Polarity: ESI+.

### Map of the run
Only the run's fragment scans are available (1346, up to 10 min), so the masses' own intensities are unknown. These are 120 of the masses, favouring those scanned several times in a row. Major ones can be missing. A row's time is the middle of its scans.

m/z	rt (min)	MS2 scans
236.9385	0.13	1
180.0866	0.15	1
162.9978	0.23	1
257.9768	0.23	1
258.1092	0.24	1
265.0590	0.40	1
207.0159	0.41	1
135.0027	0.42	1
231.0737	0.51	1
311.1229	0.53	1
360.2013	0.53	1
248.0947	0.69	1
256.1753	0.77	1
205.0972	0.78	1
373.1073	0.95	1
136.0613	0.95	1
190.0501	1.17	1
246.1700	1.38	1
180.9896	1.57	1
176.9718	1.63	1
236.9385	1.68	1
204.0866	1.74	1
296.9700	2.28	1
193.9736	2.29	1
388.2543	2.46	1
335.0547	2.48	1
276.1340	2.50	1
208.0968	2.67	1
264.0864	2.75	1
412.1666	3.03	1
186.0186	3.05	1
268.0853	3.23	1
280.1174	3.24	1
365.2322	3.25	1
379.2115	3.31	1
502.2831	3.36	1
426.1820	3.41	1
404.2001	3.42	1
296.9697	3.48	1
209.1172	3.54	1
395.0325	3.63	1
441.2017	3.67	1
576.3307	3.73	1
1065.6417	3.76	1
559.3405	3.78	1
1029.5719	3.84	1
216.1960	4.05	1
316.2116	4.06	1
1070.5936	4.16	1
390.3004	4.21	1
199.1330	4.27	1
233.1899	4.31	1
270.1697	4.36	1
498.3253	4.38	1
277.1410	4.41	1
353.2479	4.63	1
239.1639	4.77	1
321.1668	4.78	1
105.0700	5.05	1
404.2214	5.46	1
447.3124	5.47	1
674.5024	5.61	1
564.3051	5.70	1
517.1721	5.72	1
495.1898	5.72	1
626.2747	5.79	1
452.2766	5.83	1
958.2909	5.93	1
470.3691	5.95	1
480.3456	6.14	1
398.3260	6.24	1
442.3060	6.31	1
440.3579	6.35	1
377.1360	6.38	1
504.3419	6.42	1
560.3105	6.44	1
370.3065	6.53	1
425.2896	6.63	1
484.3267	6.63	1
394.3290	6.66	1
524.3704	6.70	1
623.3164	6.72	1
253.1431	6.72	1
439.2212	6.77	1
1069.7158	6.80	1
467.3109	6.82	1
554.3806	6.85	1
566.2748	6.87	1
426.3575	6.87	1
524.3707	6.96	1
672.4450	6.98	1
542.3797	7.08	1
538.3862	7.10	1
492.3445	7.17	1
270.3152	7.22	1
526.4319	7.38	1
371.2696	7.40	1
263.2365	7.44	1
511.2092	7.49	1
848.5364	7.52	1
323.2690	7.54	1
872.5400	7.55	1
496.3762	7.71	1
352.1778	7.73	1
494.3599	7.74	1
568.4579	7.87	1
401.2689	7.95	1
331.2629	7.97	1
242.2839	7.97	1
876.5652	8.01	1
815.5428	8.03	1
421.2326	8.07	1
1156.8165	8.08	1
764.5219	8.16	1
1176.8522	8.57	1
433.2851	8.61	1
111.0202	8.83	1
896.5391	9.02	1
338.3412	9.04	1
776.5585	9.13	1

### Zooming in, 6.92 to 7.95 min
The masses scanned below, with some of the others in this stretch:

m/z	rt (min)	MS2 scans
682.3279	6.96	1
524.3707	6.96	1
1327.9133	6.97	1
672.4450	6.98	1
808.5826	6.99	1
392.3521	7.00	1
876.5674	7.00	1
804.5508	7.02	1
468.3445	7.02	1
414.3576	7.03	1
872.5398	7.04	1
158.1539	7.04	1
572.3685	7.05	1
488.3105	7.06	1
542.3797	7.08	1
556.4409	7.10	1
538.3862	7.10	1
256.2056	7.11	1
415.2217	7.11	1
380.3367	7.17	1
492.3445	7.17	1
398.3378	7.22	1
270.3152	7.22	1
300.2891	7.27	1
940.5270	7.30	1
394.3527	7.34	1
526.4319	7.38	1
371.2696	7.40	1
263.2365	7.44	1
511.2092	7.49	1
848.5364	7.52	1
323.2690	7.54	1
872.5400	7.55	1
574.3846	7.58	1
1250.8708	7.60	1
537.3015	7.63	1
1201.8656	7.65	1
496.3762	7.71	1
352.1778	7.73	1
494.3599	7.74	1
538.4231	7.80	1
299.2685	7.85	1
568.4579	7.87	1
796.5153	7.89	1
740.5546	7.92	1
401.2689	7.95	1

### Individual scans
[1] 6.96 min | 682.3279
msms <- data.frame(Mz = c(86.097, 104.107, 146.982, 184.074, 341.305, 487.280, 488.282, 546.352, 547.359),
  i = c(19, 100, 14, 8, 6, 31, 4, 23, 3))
Low-mass fragments fit 104.107 C5H14NO+, 86.097 C5H12N+. Often a marker: 104.107 (choline); isomers are possible.

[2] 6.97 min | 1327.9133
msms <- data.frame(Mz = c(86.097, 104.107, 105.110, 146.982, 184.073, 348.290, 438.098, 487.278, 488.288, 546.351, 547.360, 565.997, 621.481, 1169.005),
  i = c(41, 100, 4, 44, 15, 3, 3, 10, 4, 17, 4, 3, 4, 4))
Low-mass fragments fit 104.107 C5H14NO+, 86.097 C5H12N+. Often a marker: 104.107 (choline); isomers are possible.

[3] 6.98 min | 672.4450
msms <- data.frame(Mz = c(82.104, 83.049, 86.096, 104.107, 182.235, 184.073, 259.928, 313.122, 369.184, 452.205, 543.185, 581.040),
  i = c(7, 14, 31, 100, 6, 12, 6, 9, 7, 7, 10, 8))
Low-mass fragments fit 104.107 C5H14NO+, 86.096 C5H12N+, 83.049 C5H7O+. Often a marker: 104.107 (choline); isomers are possible. Formula candidates: C32H67NO11P+ 0.44; C37H63NNaO8+ 0.18; C39H62NO8+ 0.15.

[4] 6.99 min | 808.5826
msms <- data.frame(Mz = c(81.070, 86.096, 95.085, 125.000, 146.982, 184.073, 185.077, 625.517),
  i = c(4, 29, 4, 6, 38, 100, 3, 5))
Tentative composition C44H84NNaO8P+. (p = 0.52).
Annotated peaks: 86.096 = C5H12N+; 146.982 = C2H5NaO4P+

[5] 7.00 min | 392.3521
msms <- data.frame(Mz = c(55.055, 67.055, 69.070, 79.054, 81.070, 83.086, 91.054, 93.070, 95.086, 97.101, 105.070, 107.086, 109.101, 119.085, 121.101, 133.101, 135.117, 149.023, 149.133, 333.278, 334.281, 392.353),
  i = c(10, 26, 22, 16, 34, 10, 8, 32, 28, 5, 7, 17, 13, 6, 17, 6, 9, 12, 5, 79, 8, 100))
Probably FA 20:3 ester of choline, C25H46NO2, as [M]+. (p = 0.74).
Annotated peaks: 55.055 = C4H7+; 67.055 = C5H7+; 69.070 = C5H9+; 79.054 = C6H7+; 81.070 = C6H9+; 83.086 = C6H11+; 91.054 = C7H7+; 93.070 = C7H9+; 95.086 = C7H11+; 97.101 = C7H13+; 105.070 = C8H9+; 107.086 = C8H11+; 109.101 = C8H13+; 119.085 = C9H11+; 121.101 = C9H13+; 133.101 = C10H13+; 135.117 = C10H15+; 149.133 = C11H17+; 333.278 = C22H37O2+; 392.353 = C25H46NO2+ precursor

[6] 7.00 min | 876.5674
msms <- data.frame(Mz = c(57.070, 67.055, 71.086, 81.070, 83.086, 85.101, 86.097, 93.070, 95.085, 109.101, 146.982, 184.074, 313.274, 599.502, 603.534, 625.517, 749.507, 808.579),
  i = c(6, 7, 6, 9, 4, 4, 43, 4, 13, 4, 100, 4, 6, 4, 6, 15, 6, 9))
Low-mass fragments fit 95.085 C7H11+, 86.097 C5H12N+, 81.070 C6H9+, 71.086 C5H11+, 67.055 C5H7+, 57.070 C4H9+.

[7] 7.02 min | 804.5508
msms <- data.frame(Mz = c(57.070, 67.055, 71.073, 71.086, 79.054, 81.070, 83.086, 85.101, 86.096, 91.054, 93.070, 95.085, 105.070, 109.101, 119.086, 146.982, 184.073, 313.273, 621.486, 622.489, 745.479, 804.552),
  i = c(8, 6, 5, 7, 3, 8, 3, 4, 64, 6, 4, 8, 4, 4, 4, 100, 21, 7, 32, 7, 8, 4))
A weak lead: PC 36:4, C44H80NO8P, [M+Na]+. (p = 0.59).
Annotated peaks: 57.070 = C4H9+; 67.055 = C5H7+; 71.086 = C5H11+; 81.070 = C6H9+; 85.101 = C6H13+; 86.096 = C5H12N+; 91.054 = C7H7+; 95.085 = C7H11+; 105.070 = C8H9+; 119.086 = C9H11+; 146.982 = C2H5NaO4P+; 313.273 = C19H37O3+; 745.479 = C41H71NaO8P+; 804.552 = C44H80NNaO8P+ precursor

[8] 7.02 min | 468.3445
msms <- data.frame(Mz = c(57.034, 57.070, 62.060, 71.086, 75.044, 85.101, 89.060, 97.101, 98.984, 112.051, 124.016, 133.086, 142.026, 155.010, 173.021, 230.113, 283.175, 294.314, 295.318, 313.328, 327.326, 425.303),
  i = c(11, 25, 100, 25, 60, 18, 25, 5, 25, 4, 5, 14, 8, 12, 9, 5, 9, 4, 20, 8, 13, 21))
Probably LPE O-18:0, C23H50NO6P, as [M+H]+. (p = 0.71).
Annotated peaks: 57.034 = C3H5O+; 57.070 = C4H9+; 62.060 = C2H8NO+; 71.086 = C5H11+; 75.044 = C3H7O2+; 85.101 = C6H13+; 97.101 = C7H13+; 98.984 = H4O4P+; 124.016 = C2H7NO3P+; 142.026 = C2H9NO4P+; 155.010 = C3H8O5P+; 173.021 = C3H10O6P+; 327.326 = C21H43O2+; 425.303 = C21H46O6P+

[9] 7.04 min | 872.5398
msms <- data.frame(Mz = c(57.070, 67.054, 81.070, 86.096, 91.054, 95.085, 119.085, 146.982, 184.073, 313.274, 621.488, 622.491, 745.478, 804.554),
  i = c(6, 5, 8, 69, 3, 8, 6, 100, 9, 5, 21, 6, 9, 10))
Low-mass fragments fit 119.085 C9H11+, 95.085 C7H11+, 86.096 C5H12N+, 81.070 C6H9+, 67.054 C5H7+, 57.070 C4H9+.

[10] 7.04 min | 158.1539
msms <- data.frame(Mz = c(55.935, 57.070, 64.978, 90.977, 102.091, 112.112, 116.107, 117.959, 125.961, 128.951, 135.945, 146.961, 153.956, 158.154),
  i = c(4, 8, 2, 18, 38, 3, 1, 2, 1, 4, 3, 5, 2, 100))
Likely formula C9H19NO ([M+H]+, ion C9H20NO+). (p = 0.87).
Annotated peaks: 57.070 = C4H9+; 102.091 = C5H12NO+; 112.112 = C7H14N+; 158.154 = C9H20NO+ precursor
Chance of each structure for C9H19NO [M+H]+: 3-methyl-N-(2-methylpropyl)butanamide, CC(C)CNC(=O)CC(C)C: 6%; N-(2-methylpropyl)pentanamide, CCCCC(=O)NCC(C)C: 6%; N,N-dibutylformamide, CCCCN(C=O)CCCC: 5%; other: 83%

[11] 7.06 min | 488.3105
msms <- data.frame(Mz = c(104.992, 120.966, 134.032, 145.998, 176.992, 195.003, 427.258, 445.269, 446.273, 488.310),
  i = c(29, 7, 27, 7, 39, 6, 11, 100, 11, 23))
A weak lead: LPE O-18:1, C23H48NO6P, [M+Na]+. (p = 0.62).
Annotated peaks: 145.998 = C2H6NNaO3P+; 176.992 = C3H7NaO5P+; 195.003 = C3H9NaO6P+; 427.258 = C21H41NaO5P+; 445.269 = C21H43NaO6P+; 488.310 = C23H48NNaO6P+ precursor

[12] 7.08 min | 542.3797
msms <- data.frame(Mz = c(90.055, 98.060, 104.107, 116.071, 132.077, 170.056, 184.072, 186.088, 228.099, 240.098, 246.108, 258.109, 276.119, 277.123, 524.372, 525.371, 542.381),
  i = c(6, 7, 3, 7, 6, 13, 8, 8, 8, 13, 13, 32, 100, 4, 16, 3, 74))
Likely formula C28H51N3O7 ([M+H]+, ion C28H52N3O7+). (p = 0.82). Class: Carboxylic acids and derivatives.
Annotated peaks: 90.055 = C3H8NO2+; 98.060 = C5H8NO+; 116.071 = C5H10NO2+; 132.077 = C4H10N3O2+; 170.056 = C6H8N3O3+; 184.072 = C7H10N3O3+; 186.088 = C7H12N3O3+; 228.099 = C9H14N3O4+; 240.098 = C10H14N3O4+; 246.108 = C9H16N3O5+; 258.109 = C10H16N3O5+; 276.119 = C10H18N3O6+; 542.381 = C28H52N3O7+ precursor

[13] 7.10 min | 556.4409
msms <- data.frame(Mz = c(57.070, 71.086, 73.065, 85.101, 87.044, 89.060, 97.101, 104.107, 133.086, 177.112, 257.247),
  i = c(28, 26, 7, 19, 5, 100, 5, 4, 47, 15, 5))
[M+NH4]+ of C28H58O9; probably Octaethylene glycol monododecyl ether, CCCCCCCCCCCCOCCOCCOCCOCCOCCOCCOCCOCCO or a near isomer. (p = 0.74). Class: Organooxygen compounds.
Annotated peaks: 57.070 = C4H9+; 71.086 = C5H11+; 73.065 = C4H9O+; 85.101 = C6H13+; 87.044 = C4H7O2+; 89.060 = C4H9O2+; 97.101 = C7H13+; 133.086 = C6H13O3+; 177.112 = C8H17O4+; 257.247 = C16H33O2+

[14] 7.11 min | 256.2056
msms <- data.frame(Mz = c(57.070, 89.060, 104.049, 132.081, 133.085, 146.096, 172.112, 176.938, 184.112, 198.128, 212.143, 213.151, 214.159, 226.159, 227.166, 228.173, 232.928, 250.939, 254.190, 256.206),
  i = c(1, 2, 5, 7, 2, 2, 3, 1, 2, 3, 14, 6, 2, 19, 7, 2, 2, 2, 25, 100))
Tentative composition C18H26N+. (p = 0.89).
Annotated peaks: 57.070 = C4H9+; 104.049 = C7H6N+; 132.081 = C9H10N+; 146.096 = C10H12N+; 172.112 = C12H14N+; 184.112 = C13H14N+; 198.128 = C14H16N+; 212.143 = C15H18N+; 213.151 = C15H19N+•; 214.159 = C15H20N+; 226.159 = C16H20N+; 227.166 = C16H21N+•; 256.206 = C18H26N+ precursor

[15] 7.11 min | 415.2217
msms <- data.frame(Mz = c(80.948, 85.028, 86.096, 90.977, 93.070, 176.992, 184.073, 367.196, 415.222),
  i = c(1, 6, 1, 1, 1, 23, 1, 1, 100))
[M+Na]+ of C19H37O6P; probably CPA(16:0/0:0), CCCCCCCCCCCCCCCC(=O)OCC1COP(=O)(O)O1 or a near isomer. (p = 0.71). Class: Glycerophospholipids. A better scan would help confirm this.
Annotated peaks: 85.028 = C4H5O2+; 176.992 = C3H7NaO5P+; 415.222 = C19H37NaO6P+ precursor

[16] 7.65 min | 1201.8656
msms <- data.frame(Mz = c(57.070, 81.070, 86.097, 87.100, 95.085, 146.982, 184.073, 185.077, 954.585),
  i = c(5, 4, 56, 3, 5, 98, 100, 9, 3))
Low-mass fragments fit 95.085 C7H11+, 86.097 C5H12N+, 57.070 C4H9+.

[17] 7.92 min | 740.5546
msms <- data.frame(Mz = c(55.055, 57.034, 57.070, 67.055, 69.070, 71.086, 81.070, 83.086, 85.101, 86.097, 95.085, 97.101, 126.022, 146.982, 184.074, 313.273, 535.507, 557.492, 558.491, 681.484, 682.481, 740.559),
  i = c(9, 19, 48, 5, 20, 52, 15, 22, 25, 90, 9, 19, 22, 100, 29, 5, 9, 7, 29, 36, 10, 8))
Probably PC O-32:1, C40H80NO7P, as [M+Na]+. (p = 0.88).
Annotated peaks: 55.055 = C4H7+; 57.034 = C3H5O+; 57.070 = C4H9+; 67.055 = C5H7+; 69.070 = C5H9+; 71.086 = C5H11+; 81.070 = C6H9+; 83.086 = C6H11+; 85.101 = C6H13+; 86.097 = C5H12N+; 95.085 = C7H11+; 97.101 = C7H13+; 146.982 = C2H5NaO4P+; 313.273 = C19H37O3+; 681.484 = C37H71NaO7P+; 740.559 = C40H80NNaO7P+ precursor

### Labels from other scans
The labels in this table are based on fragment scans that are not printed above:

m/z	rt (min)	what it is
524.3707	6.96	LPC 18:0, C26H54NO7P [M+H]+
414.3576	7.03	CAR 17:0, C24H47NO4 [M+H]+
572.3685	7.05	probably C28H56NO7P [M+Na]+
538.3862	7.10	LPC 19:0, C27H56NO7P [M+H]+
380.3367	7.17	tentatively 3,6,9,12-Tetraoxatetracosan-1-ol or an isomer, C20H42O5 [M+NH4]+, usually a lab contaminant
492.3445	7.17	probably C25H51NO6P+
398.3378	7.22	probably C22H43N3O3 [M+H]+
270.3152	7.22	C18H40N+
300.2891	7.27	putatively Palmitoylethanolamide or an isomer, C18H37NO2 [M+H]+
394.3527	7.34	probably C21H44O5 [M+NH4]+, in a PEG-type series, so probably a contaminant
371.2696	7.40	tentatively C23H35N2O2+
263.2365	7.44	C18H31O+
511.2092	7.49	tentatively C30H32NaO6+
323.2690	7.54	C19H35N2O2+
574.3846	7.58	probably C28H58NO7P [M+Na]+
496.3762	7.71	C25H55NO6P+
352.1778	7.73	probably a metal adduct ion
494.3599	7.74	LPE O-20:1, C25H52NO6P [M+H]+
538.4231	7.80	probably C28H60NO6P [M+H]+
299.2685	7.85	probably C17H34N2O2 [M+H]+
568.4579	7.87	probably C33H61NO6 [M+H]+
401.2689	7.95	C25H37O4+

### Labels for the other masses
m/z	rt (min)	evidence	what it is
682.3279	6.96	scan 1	no label
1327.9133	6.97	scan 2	no label
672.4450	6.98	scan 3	no label
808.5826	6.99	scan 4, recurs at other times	tentatively C44H84NNaO8P+ (perhaps background, or a peak's tail)
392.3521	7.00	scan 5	likely FA 20:3 ester of choline, C25H46NO2 [M]+
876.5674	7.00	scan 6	no label
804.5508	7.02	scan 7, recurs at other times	tentatively PC 36:4, C44H80NO8P [M+Na]+ (perhaps background, or a peak's tail)
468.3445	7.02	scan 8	likely LPE O-18:0, C23H50NO6P [M+H]+
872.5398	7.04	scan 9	no label
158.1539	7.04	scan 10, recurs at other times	probably C9H19NO [M+H]+ (perhaps background, or a peak's tail)
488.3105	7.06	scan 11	tentatively LPE O-18:1, C23H48NO6P [M+Na]+
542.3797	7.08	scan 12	probably C28H51N3O7 [M+H]+
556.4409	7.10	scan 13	likely Octaethylene glycol monododecyl ether or an isomer, C28H58O9 [M+NH4]+, usually a lab contaminant
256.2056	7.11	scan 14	tentatively C18H26N+
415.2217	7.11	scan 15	likely CPA(16:0/0:0) or an isomer, C19H37O6P [M+Na]+
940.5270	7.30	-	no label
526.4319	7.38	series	probably an ethoxylated polymer, one of a series with steps of C2H4O
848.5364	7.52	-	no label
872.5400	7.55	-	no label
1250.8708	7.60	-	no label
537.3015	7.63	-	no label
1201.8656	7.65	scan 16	no label
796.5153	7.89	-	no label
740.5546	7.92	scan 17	likely PC O-32:1, C40H80NO7P [M+Na]+